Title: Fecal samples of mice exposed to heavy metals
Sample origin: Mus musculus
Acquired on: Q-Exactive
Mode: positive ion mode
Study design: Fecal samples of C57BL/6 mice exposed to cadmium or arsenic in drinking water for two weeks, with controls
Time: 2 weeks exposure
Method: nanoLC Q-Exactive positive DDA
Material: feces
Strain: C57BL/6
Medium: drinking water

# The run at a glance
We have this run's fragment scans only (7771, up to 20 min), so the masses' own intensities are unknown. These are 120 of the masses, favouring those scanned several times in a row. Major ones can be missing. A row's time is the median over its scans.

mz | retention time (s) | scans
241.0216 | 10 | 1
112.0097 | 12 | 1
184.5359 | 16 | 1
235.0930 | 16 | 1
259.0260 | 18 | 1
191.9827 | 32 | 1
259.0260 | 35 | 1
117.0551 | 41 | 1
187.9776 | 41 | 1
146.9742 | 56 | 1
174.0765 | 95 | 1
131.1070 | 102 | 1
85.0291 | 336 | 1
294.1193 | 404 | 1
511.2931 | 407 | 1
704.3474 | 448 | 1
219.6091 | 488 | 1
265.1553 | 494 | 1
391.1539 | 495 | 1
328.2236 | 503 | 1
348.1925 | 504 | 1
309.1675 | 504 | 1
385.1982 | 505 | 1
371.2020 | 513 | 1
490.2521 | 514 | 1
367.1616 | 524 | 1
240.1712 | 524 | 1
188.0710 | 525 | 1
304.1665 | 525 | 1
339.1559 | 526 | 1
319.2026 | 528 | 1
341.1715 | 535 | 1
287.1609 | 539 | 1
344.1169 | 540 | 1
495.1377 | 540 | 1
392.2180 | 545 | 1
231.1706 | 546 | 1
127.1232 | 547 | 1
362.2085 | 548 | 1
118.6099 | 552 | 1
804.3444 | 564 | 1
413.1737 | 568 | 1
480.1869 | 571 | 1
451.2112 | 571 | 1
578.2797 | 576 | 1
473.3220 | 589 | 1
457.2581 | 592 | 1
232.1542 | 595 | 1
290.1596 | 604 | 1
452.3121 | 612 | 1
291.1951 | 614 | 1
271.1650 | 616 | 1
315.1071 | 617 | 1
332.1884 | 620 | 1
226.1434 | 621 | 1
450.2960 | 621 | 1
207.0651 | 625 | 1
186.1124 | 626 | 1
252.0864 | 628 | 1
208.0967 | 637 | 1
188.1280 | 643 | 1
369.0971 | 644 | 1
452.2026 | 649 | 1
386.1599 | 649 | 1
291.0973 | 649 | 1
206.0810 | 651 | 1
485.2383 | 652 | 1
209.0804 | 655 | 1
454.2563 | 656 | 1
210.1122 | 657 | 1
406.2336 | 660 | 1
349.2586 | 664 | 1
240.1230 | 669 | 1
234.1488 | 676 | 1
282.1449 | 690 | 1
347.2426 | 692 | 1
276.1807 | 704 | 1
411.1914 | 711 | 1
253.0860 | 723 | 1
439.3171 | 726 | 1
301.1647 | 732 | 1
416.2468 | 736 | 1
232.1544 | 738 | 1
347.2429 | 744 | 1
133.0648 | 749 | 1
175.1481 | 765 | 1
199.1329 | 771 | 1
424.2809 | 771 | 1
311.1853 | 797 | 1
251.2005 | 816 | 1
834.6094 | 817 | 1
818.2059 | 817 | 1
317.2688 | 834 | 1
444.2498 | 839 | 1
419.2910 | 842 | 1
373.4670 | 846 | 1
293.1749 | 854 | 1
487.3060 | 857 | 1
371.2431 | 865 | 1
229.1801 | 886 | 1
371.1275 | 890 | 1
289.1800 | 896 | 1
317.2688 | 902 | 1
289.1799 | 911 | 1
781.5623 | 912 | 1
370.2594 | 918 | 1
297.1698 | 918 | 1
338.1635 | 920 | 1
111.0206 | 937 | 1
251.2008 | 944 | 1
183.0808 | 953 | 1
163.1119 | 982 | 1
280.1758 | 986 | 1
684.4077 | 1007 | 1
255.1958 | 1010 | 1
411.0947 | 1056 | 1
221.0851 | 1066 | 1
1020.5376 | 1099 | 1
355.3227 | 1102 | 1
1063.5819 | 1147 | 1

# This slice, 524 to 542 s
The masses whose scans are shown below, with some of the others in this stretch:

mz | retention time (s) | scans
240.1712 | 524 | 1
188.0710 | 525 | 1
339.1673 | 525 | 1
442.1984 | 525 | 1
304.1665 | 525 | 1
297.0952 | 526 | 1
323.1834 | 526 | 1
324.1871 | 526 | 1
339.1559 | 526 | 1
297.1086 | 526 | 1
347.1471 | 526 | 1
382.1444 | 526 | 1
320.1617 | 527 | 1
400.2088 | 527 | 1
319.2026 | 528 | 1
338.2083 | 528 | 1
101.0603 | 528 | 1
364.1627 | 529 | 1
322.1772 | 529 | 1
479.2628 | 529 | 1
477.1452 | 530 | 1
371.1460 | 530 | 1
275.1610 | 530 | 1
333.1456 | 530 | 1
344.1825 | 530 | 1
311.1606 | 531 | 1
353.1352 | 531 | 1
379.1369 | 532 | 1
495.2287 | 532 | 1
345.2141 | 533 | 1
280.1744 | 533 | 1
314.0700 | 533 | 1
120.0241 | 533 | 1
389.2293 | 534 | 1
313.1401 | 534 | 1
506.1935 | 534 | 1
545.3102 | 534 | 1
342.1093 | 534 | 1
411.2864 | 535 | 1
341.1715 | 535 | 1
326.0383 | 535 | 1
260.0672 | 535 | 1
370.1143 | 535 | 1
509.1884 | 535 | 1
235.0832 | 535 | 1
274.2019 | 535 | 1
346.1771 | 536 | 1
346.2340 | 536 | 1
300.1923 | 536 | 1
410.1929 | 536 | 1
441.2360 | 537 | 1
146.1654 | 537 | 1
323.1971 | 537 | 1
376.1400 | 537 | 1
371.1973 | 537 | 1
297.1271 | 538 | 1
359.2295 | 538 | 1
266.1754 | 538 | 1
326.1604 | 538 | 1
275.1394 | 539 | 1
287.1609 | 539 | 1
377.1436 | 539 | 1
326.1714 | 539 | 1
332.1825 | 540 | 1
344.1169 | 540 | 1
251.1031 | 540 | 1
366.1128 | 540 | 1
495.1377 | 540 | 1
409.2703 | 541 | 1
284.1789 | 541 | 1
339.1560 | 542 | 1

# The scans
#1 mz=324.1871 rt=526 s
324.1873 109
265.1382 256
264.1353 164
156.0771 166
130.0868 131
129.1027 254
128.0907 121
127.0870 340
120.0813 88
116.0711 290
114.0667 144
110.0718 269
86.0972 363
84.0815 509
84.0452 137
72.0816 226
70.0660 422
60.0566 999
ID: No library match. No formula scored well. Small ions: 120.0813 C8H10N+, 116.0711 C5H10NO2+, 86.0972 C5H12N+, 84.0815 C5H10N+, 84.0452 C4H6NO+, 72.0816 C4H10N+, 70.0660 C4H8N+. Commonly read as 86.0972 (leucine or isoleucine immonium), 84.0815 (lysine or pipecolate immonium), 70.0660 (proline immonium), though other structures fit.

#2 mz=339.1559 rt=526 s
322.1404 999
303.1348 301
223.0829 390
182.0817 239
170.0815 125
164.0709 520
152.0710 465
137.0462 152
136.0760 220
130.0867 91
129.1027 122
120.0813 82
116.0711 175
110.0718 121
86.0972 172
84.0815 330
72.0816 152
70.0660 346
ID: Tentative composition C16H23N2O6+. This ion alone may not settle the call.
Assigned peaks: 303.1348 C16H19N2O4+ (loss of 2 H2O); 182.0817 C9H12NO3+; 170.0815 C8H12NO3+; 164.0709 C9H10NO2+; 152.0710 C8H10NO2+; 136.0760 C8H10NO+; 130.0867 C6H12NO2+; 129.1027 C6H13N2O+; 120.0813 C8H10N+; 116.0711 C5H10NO2+; 86.0972 C5H12N+; 84.0815 C5H10N+; 72.0816 C4H10N+; 70.0660 C4H8N+

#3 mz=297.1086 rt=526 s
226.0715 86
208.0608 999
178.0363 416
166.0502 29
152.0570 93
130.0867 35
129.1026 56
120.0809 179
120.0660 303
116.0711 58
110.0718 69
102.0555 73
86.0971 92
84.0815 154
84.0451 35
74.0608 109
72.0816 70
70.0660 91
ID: C13H17N2O6+; most likely C13H16N2O6 as [M+H]+. No structure assigned.
Assigned peaks: 226.0715 C10H12NO5+ (loss of C3H5NO); 208.0608 C10H10NO4+ (loss of C3H7NO2); 178.0363 C5H8NO6+; 129.1026 C6H13N2O+; 120.0809 C8H10N+; 120.0660 C4H10NO3+; 116.0711 C5H10NO2+; 102.0555 C4H8NO2+; 86.0971 C5H12N+; 84.0815 C5H10N+; 74.0608 C3H8NO+; 72.0816 C4H10N+; 70.0660 C4H8N+

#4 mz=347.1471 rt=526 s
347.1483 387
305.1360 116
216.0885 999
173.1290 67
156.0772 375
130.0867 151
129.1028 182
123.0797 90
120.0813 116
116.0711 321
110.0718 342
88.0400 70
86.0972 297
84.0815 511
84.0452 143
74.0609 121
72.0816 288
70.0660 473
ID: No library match. Tentative formulas, best first: C15H19N6O4+, score 0.11. Small ions: 156.0772 C6H10N3O2+, 120.0813 C8H10N+, 116.0711 C5H10NO2+, 88.0400 C3H6NO2+, 86.0972 C5H12N+, 84.0815 C5H10N+, 84.0452 C4H6NO+, 74.0609 C3H8NO+, 72.0816 C4H10N+, 70.0660 C4H8N+. Commonly read as 86.0972 (leucine or isoleucine immonium), 84.0815 (lysine or pipecolate immonium), 70.0660 (proline immonium), though other structures fit.

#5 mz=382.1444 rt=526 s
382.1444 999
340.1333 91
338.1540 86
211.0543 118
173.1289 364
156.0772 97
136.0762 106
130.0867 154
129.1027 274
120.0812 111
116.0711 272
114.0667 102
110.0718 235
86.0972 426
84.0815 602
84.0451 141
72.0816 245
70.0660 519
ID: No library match. Tentative formulas, best first: C17H24N3O5S+, score 0.12. Mass differences fit C2H2O to 340.1333. Small ions: 156.0772 C6H10N3O2+, 120.0812 C8H10N+, 116.0711 C5H10NO2+, 86.0972 C5H12N+, 84.0815 C5H10N+, 84.0451 C4H6NO+, 72.0816 C4H10N+, 70.0660 C4H8N+. Commonly read as 120.0812 (phenylalanine immonium), 86.0972 (leucine or isoleucine immonium), 84.0815 (lysine or pipecolate immonium), though other structures fit.

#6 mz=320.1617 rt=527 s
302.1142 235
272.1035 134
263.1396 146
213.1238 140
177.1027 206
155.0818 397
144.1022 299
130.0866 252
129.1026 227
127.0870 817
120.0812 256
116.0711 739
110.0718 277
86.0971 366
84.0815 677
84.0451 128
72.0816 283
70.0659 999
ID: C16H22N3O4+; most likely C16H21N3O4 as [M+H]+. No structure assigned. Class: Carboxylic acids and derivatives.
Assigned peaks: 272.1035 C14H14N3O3+; 263.1396 C14H19N2O3+ (loss of C2H3NO); 213.1238 C10H17N2O3+; 177.1027 C10H13N2O+; 155.0818 C7H11N2O2+; 144.1022 C7H14NO2+; 130.0866 C6H12NO2+; 129.1026 C6H13N2O+; 127.0870 C6H11N2O+; 120.0812 C8H10N+; 116.0711 C5H10NO2+; 110.0718 C5H8N3+; 86.0971 C5H12N+; 84.0815 C5H10N+; 84.0451 C4H6NO+; 72.0816 C4H10N+; 70.0659 C4H8N+
Structure candidates for C16H21N3O4 [M+H]+, most likely first: Gly-Phe-Pro, NCC(=O)NC(Cc1ccccc1)C(=O)N1CCCC1C(=O)O, p=0.55; not listed, p=0.45

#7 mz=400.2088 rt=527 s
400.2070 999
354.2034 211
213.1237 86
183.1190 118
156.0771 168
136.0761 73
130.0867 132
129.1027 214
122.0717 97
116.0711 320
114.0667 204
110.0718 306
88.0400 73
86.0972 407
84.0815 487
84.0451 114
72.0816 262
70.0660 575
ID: Tentative composition C18H30N3O7+. This ion alone may not settle the call.
Assigned peaks: 400.2070 C18H30N3O7+ (precursor); 354.2034 C17H28N3O5+ (loss of CH2O2); 213.1237 C10H17N2O3+; 156.0771 C6H10N3O2+; 136.0761 C8H10NO+; 130.0867 C6H12NO2+; 129.1027 C6H13N2O+; 122.0717 C6H8N3+; 116.0711 C5H10NO2+; 114.0667 C4H8N3O+; 110.0718 C5H8N3+; 88.0400 C3H6NO2+; 86.0972 C5H12N+; 84.0815 C5H10N+; 84.0451 C4H6NO+; 72.0816 C4H10N+; 70.0660 C4H8N+

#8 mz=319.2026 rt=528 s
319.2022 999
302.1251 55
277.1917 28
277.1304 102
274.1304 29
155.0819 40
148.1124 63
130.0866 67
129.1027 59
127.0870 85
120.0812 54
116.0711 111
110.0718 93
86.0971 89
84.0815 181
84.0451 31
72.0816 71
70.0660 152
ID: Tentative composition C18H27N2O3+. This scan alone may not settle the call.
Assigned peaks: 319.2022 C18H27N2O3+ (precursor); 277.1917 C16H25N2O2+ (loss of C2H2O); 155.0819 C7H11N2O2+; 148.1124 C10H14N+; 130.0866 C6H12NO2+; 129.1027 C6H13N2O+; 127.0870 C6H11N2O+; 120.0812 C8H10N+; 116.0711 C5H10NO2+; 86.0971 C5H12N+; 84.0815 C5H10N+; 84.0451 C4H6NO+; 72.0816 C4H10N+; 70.0660 C4H8N+

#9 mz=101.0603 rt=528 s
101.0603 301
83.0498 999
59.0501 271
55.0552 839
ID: C5H9O2+; most likely C5H8O2 as [M+H]+. No structure assigned.
Assigned peaks: 101.0603 C5H9O2+ (precursor); 83.0498 C5H7O+ (loss of H2O); 59.0501 C3H7O+ (loss of C2H2O); 55.0552 C4H7+ (loss of CH2O2)
Structure candidates for C5H8O2 [M+H]+, most likely first: 5-valerolactone, O=C1CCCCO1, p=0.47; pent-2-enoic acid, CCC=CC(=O)O, p=0.09; 4-ethyloxetan-2-one, CCC1CC(=O)O1, p=0.05; not listed, p=0.39

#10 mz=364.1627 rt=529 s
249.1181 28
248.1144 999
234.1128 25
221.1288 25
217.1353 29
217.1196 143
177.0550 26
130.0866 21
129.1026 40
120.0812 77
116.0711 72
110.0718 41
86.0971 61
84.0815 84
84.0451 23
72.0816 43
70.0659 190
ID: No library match. No formula scored well. Small ions: 120.0812 C8H10N+, 116.0711 C5H10NO2+, 86.0971 C5H12N+, 84.0815 C5H10N+, 70.0659 C4H8N+. Commonly read as 70.0659 (proline immonium), though other structures fit.

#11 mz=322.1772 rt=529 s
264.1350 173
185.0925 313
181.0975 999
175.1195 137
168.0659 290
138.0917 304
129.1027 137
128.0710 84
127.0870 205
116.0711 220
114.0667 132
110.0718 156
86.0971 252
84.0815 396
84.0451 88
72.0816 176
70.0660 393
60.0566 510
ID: Tentative composition C16H24N3O4+.
Assigned peaks: 264.1350 C13H18N3O3+ (loss of C3H6O); 185.0925 C8H13N2O3+; 181.0975 C9H13N2O2+; 168.0659 C8H10NO3+; 138.0917 C8H12NO+; 129.1027 C6H13N2O+; 128.0710 C6H10NO2+; 127.0870 C6H11N2O+; 116.0711 C5H10NO2+; 114.0667 C4H8N3O+; 110.0718 C5H8N3+; 86.0971 C5H12N+; 84.0815 C5H10N+; 84.0451 C4H6NO+; 72.0816 C4H10N+; 70.0660 C4H8N+

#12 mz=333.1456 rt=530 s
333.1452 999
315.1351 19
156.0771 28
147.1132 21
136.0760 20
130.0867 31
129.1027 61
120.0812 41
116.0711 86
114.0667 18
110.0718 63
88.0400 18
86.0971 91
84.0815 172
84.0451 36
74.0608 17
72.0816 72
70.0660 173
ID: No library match. Tentative formulas, best first: C14H23N4NaO2P+, score 0.09. Mass differences fit H2O to 315.1351. Small ions: 156.0771 C6H10N3O2+, 147.1132 C6H15N2O2+, 120.0812 C8H10N+, 116.0711 C5H10NO2+, 88.0400 C3H6NO2+, 86.0971 C5H12N+, 84.0815 C5H10N+, 84.0451 C4H6NO+, 74.0608 C3H8NO+, 72.0816 C4H10N+, 70.0660 C4H8N+. Commonly read as 120.0812 (phenylalanine immonium), 86.0971 (leucine or isoleucine immonium), 84.0815 (lysine or pipecolate immonium), though other structures fit.

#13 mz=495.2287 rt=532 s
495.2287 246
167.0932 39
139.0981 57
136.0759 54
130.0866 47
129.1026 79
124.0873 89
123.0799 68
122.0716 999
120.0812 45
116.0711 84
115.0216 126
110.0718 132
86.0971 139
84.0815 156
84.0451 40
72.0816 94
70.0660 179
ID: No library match. No formula scored well. Small ions: 139.0981 C6H11N4+, 124.0873 C6H10N3+, 122.0716 C6H8N3+, 116.0711 C5H10NO2+, 86.0971 C5H12N+, 84.0815 C5H10N+, 72.0816 C4H10N+, 70.0660 C4H8N+. Commonly read as 84.0815 (lysine or pipecolate immonium), 70.0660 (proline immonium), though other structures fit.

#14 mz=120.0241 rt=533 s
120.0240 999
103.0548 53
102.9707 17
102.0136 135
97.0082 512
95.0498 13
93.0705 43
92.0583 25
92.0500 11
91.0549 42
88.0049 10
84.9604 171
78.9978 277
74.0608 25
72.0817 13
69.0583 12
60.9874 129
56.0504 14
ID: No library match. No formula scored well. Mass differences fit H2O to 102.0136.

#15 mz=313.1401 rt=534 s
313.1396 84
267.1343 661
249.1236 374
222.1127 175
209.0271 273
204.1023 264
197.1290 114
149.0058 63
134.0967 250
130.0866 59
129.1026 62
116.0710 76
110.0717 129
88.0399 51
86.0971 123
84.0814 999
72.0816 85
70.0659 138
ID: Tentative composition C14H21N2O6+.
Assigned peaks: 313.1396 C14H21N2O6+ (precursor); 267.1343 C13H19N2O4+ (loss of CH2O2); 249.1236 C13H17N2O3+ (loss of CH2O2 + H2O); 222.1127 C12H16NO3+ (loss of C2H5NO3); 204.1023 C12H14NO2+; 197.1290 C10H17N2O2+; 134.0967 C9H12N+; 130.0866 C6H12NO2+; 129.1026 C6H13N2O+; 116.0710 C5H10NO2+; 88.0399 C3H6NO2+; 86.0971 C5H12N+; 84.0814 C5H10N+; 72.0816 C4H10N+; 70.0659 C4H8N+
Structure candidates for C14H17NO6 [M+NH4]+, most likely first: 2-[[(1R)-1-carboxy-2-phenylethyl]amino]pentanedioic acid, O=C(O)CCC(NC(Cc1ccccc1)C(=O)O)C(=O)O, p=0.12; not listed, p=0.88

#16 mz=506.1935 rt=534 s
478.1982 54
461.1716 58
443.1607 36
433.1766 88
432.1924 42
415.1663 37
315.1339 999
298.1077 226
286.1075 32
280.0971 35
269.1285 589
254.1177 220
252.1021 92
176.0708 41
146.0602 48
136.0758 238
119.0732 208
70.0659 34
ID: C27H28N3O7+; most likely C27H27N3O7 as [M+H]+. No structure assigned.
Assigned peaks: 478.1982 C26H28N3O6+ (loss of CO); 461.1716 C26H25N2O6+ (loss of CH3NO); 433.1766 C25H25N2O5+ (loss of C2H3NO2); 432.1924 C25H26N3O4+ (loss of C2H2O3); 315.1339 C17H19N2O4+; 298.1077 C17H16NO4+; 269.1285 C16H17N2O2+; 254.1177 C16H16NO2+; 252.1021 C16H14NO2+; 176.0708 C10H10NO2+; 146.0602 C9H8NO+; 136.0758 C8H10NO+; 119.0732 C8H9N+•
Structure candidates for C27H27N3O7 [M+H]+, most likely first: NC1Cc2ccc(O)c(c2)Oc2ccc(cc2)CC(C(=O)O)NC(=O)C(Cc2ccc(O)cc2)NC1=O (in silico), p=0.14; NC1Cc2ccc(cc2)Oc2cc(ccc2O)CC(C(=O)O)N=C(O)C(Cc2ccc(O)cc2)N=C1O (in silico), p=0.03; not listed, p=0.83

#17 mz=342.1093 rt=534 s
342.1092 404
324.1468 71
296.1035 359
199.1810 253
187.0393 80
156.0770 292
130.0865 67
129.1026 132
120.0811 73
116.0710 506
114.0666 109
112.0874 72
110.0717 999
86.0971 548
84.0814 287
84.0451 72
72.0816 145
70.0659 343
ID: C17H16N3O5+; most likely C17H15N3O5 as [M+H]+. No structure assigned.
Assigned peaks: 342.1092 C17H16N3O5+ (precursor); 296.1035 C16H14N3O3+ (loss of CH2O2); 187.0393 C11H7O3+; 156.0770 C6H10N3O2+; 120.0811 C8H10N+; 116.0710 C5H10NO2+; 114.0666 C4H8N3O+; 112.0874 C5H10N3+; 110.0717 C5H8N3+; 84.0814 C5H10N+; 84.0451 C4H6NO+; 70.0659 C4H8N+

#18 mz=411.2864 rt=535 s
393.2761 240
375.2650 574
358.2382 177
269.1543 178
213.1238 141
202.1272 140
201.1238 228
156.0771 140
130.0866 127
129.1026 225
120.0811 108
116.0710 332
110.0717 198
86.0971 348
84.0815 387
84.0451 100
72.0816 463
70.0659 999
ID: C22H39N2O5+; most likely C22H38N2O5 as [M+H]+. No structure assigned.
Assigned peaks: 393.2761 C22H37N2O4+ (loss of H2O); 375.2650 C22H35N2O3+ (loss of 2 H2O); 358.2382 C22H32NO3+ (loss of 2 H2O + NH3); 213.1238 C10H17N2O3+; 201.1238 C9H17N2O3+; 130.0866 C6H12NO2+; 129.1026 C6H13N2O+; 120.0811 C8H10N+; 116.0710 C5H10NO2+; 86.0971 C5H12N+; 84.0815 C5H10N+; 84.0451 C4H6NO+; 72.0816 C4H10N+; 70.0659 C4H8N+

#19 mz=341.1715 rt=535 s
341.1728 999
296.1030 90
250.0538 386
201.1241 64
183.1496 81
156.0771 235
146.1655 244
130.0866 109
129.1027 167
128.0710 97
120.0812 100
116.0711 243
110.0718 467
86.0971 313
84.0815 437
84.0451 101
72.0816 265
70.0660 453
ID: The ion is C16H25N2O6+.
Assigned peaks: 341.1728 C16H25N2O6+ (precursor); 201.1241 C9H17N2O3+; 183.1496 C10H19N2O+; 130.0866 C6H12NO2+; 129.1027 C6H13N2O+; 128.0710 C6H10NO2+; 120.0812 C8H10N+; 116.0711 C5H10NO2+; 86.0971 C5H12N+; 84.0815 C5H10N+; 84.0451 C4H6NO+; 72.0816 C4H10N+; 70.0660 C4H8N+
Structure candidates for C16H24N2O6 [M+H]+, most likely first: Miridesap, O=C(O)C1CCCN1C(=O)CCCCC(=O)N1CCCC1C(=O)O, p=0.11; not listed, p=0.89

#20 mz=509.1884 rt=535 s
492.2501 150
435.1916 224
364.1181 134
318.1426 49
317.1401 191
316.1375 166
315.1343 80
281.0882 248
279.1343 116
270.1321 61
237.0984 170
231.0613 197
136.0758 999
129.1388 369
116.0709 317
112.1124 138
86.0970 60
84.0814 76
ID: C22H29N4O10+; most likely C22H28N4O10 as [M+H]+. No structure assigned. This scan alone may not settle the call.
Assigned peaks: 316.1375 C9H22N3O9+; 315.1343 C17H19N2O4+; 279.1343 C14H19N2O4+; 231.0613 C8H11N2O6+; 136.0758 C8H10NO+; 129.1388 C7H17N2+; 116.0709 C5H10NO2+; 112.1124 C7H14N+; 86.0970 C5H12N+; 84.0814 C5H10N+
Structure candidates for C22H28N4O10 [M+H]+, most likely first: NC(CC(=O)O)C(=O)NC(CC(=O)O)C(=O)NC(Cc1ccc(O)cc1)C(=O)N1CCCC1C(=O)O (in silico), p=0.20; not listed, p=0.80

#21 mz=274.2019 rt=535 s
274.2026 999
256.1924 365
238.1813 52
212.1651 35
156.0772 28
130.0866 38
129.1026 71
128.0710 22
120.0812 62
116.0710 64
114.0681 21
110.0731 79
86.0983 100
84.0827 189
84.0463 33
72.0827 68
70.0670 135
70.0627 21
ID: C14H28NO4+; most likely C14H27NO4 as [M+H]+. No structure assigned. This scan alone may not settle the call.
Assigned peaks: 274.2026 C14H28NO4+ (precursor); 256.1924 C14H26NO3+ (loss of H2O); 238.1813 C14H24NO2+ (loss of 2 H2O); 212.1651 C12H22NO2+ (loss of C2H6O2); 130.0866 C6H12NO2+; 128.0710 C6H10NO2+; 120.0812 C8H10N+; 116.0710 C5H10NO2+

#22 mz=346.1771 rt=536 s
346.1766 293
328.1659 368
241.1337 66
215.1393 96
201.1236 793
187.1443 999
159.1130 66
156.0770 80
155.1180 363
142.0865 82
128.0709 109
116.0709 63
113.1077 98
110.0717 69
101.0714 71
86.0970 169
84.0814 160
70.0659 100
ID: C18H24N3O4+; most likely C18H23N3O4 as [M+H]+. No structure assigned.
Assigned peaks: 346.1766 C18H24N3O4+ (precursor); 328.1659 C18H22N3O3+ (loss of H2O); 241.1337 C15H17N2O+; 215.1393 C10H19N2O3+; 201.1236 C9H17N2O3+; 187.1443 C9H19N2O2+; 159.1130 C7H15N2O2+; 156.0770 C6H10N3O2+; 155.1180 C8H15N2O+; 142.0865 C7H12NO2+; 128.0709 C6H10NO2+; 116.0709 C5H10NO2+; 113.1077 C6H13N2+; 110.0717 C5H8N3+; 101.0714 C4H9N2O+; 86.0970 C5H12N+; 84.0814 C5H10N+; 70.0659 C4H8N+
Structure candidates for C18H23N3O4 [M+H]+, most likely first: CC(=O)NC(CCCCNCC(=O)c1c[nH]c2ccccc12)C(=O)O (in silico), p=0.13; not listed, p=0.87

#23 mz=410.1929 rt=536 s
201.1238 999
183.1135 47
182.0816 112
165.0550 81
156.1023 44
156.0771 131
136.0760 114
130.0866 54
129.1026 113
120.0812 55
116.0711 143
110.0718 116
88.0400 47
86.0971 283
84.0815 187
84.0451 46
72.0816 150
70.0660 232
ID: Tentatively Asp-Ile-Tyr, CCC(C)C(NC(=O)C(N)CC(=O)O)C(=O)NC(Cc1ccc(O)cc1)C(=O)O or a related isomer (C19H27N3O7, [M+H]+).
Assigned peaks: 201.1238 C9H17N2O3+; 183.1135 C9H15N2O2+; 182.0816 C9H12NO3+; 165.0550 C9H9O3+; 156.1023 C8H14NO2+; 156.0771 C6H10N3O2+; 136.0760 C8H10NO+; 130.0866 C6H12NO2+; 129.1026 C6H13N2O+; 120.0812 C8H10N+; 116.0711 C5H10NO2+; 110.0718 C5H8N3+; 88.0400 C3H6NO2+; 86.0971 C5H12N+; 84.0815 C5H10N+; 84.0451 C4H6NO+; 72.0816 C4H10N+; 70.0660 C4H8N+
Structure candidates for C19H27N3O7 [M+H]+, most likely first: Asp-Ile-Tyr, CCC(C)C(NC(=O)C(N)CC(=O)O)C(=O)NC(Cc1ccc(O)cc1)C(=O)O, p=0.32; Asp-Leu-Tyr, CC(C)CC(NC(=O)C(N)CC(=O)O)C(=O)NC(Cc1ccc(O)cc1)C(=O)O, p=0.08; not listed, p=0.60

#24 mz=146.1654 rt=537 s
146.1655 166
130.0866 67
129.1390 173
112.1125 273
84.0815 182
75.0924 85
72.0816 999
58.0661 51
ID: Neutral formula C7H19N3 ([M+H]+); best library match spermidine, SMILES NCCCCNCCCN. Isomers are not excluded.
Assigned peaks: 146.1655 C7H20N3+ (precursor); 129.1390 C7H17N2+ (loss of NH3); 75.0924 C3H11N2+ (loss of C4H9N); 72.0816 C4H10N+ (piece *CCCCN); 58.0661 C3H8N+ (loss of C4H12N2)

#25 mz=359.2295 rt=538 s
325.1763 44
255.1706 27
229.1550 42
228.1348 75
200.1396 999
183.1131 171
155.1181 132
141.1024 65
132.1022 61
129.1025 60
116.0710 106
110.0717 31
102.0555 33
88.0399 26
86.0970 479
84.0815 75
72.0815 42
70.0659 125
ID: Tentatively Asn-Leu-Ile, CCC(C)C(NC(=O)C(CC(C)C)NC(=O)C(N)CC(N)=O)C(=O)O or a related isomer (C16H30N4O5, [M+H]+).
Assigned peaks: 229.1550 C11H21N2O3+; 228.1348 C10H18N3O3+; 200.1396 C9H18N3O2+; 183.1131 C9H15N2O2+; 155.1181 C8H15N2O+; 141.1024 C7H13N2O+; 132.1022 C6H14NO2+; 129.1025 C6H13N2O+; 116.0710 C5H10NO2+; 86.0970 C5H12N+; 84.0815 C5H10N+; 72.0815 C4H10N+; 70.0659 C4H8N+

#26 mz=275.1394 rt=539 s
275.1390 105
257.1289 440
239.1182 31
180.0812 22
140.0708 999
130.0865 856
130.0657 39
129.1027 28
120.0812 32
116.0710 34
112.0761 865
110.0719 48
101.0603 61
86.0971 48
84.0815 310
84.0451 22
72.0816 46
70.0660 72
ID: C15H19N2O3+; most likely C15H18N2O3 as [M+H]+. No structure assigned.
Assigned peaks: 275.1390 C15H19N2O3+ (precursor); 257.1289 C15H17N2O2+ (loss of H2O); 140.0708 C7H10NO2+; 130.0865 C6H12NO2+; 112.0761 C6H10NO+; 101.0603 C5H9O2+; 86.0971 C5H12N+; 84.0815 C5H10N+; 72.0816 C4H10N+; 70.0660 C4H8N+
Structure candidates for C15H18N2O3 [M+H]+, most likely first: O=C(O)CCCCNCC(=O)c1c[nH]c2ccccc12 (in silico), p=0.10; not listed, p=0.90

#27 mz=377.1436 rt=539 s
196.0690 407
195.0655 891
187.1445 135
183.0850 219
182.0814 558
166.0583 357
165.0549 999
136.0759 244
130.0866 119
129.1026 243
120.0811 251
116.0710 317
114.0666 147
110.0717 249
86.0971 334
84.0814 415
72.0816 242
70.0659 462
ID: Tentative composition C19H22NO7+. The selected precursor is its M+1 isotope peak.

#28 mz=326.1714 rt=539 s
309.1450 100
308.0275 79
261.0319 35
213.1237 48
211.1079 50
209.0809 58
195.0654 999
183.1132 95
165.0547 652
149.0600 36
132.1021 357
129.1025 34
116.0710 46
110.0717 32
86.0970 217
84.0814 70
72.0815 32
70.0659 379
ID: C15H24N3O5+; most likely C15H23N3O5 as [M+H]+. No structure assigned.
Assigned peaks: 309.1450 C15H21N2O5+ (loss of NH3); 213.1237 C10H17N2O3+; 211.1079 C10H15N2O3+; 209.0809 C11H13O4+; 195.0654 C10H11O4+; 183.1132 C9H15N2O2+; 165.0547 C9H9O3+; 132.1021 C6H14NO2+; 116.0710 C5H10NO2+; 86.0970 C5H12N+; 84.0814 C5H10N+; 70.0659 C4H8N+

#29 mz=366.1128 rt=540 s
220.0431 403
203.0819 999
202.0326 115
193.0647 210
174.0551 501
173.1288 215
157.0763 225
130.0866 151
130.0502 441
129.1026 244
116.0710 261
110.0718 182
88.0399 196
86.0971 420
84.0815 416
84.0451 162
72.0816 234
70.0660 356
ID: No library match. Tentative formulas, best first: C16H20N3O5S+, score 0.41. Small ions: 157.0763 C10H9N2+, 130.0502 C5H8NO3+, 116.0710 C5H10NO2+, 88.0399 C3H6NO2+, 86.0971 C5H12N+, 84.0815 C5H10N+, 84.0451 C4H6NO+, 72.0816 C4H10N+, 70.0660 C4H8N+. Commonly read as 86.0971 (leucine or isoleucine immonium), 84.0815 (lysine or pipecolate immonium), 84.0451 (glutamate or glutamine fragment), though other structures fit.

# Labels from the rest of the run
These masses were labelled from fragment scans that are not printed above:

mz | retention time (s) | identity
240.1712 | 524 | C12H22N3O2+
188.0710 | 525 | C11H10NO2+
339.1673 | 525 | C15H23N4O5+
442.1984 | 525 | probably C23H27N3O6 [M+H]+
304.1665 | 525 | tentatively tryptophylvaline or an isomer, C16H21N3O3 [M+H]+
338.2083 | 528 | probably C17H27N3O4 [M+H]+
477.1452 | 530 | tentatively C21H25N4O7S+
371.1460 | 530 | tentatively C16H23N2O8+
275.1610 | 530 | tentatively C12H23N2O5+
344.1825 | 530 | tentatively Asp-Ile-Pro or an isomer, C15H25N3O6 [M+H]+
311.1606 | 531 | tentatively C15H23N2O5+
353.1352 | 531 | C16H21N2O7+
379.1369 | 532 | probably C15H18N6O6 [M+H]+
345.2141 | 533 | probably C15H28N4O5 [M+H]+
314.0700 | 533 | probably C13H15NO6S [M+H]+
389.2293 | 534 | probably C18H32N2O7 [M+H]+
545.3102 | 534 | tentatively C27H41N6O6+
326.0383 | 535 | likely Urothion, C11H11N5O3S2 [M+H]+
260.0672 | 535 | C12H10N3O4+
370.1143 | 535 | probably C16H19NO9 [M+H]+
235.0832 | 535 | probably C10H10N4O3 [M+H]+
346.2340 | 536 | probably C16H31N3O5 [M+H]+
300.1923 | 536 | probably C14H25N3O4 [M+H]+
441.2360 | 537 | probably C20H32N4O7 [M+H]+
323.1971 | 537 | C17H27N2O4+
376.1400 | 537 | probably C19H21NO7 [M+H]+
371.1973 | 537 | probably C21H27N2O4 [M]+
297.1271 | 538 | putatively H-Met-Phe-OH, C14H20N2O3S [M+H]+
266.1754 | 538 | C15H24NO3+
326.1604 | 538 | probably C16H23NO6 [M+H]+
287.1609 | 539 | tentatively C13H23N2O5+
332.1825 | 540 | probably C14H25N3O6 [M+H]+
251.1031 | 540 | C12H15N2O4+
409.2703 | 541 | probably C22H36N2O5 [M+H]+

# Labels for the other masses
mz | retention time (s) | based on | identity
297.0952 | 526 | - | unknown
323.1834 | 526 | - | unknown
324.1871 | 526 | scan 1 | unknown
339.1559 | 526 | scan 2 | tentatively C16H23N2O6+
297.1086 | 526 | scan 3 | probably C13H16N2O6 [M+H]+
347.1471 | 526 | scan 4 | unknown
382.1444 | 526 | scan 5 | unknown
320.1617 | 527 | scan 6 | probably C16H21N3O4 [M+H]+
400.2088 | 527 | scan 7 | tentatively C18H30N3O7+
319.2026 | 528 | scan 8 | tentatively C18H27N2O3+
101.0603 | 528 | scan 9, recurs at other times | probably C5H8O2 [M+H]+ (perhaps background, or a peak's tail)
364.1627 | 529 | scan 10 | unknown
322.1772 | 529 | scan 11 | tentatively C16H24N3O4+
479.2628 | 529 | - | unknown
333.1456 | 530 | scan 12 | unknown
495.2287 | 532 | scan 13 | unknown
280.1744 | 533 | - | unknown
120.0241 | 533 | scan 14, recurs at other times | unknown (perhaps background, or a peak's tail)
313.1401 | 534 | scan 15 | tentatively C14H21N2O6+
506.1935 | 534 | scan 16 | probably C27H27N3O7 [M+H]+
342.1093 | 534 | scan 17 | probably C17H15N3O5 [M+H]+
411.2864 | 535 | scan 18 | probably C22H38N2O5 [M+H]+
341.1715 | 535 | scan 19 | C16H25N2O6+
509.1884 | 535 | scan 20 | probably C22H28N4O10 [M+H]+
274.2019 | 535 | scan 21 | probably C14H27NO4 [M+H]+
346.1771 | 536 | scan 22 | probably C18H23N3O4 [M+H]+
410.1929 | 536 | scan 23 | tentatively Asp-Ile-Tyr or an isomer, C19H27N3O7 [M+H]+
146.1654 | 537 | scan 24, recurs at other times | putatively spermidine, C7H19N3 [M+H]+ (perhaps background, or a peak's tail)
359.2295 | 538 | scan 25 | tentatively Asn-Leu-Ile or an isomer, C16H30N4O5 [M+H]+
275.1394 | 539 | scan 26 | probably C15H18N2O3 [M+H]+
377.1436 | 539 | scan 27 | perhaps an isotope peak of C19H22NO7+
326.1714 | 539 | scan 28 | probably C15H23N3O5 [M+H]+
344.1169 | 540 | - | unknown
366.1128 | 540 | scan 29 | unknown
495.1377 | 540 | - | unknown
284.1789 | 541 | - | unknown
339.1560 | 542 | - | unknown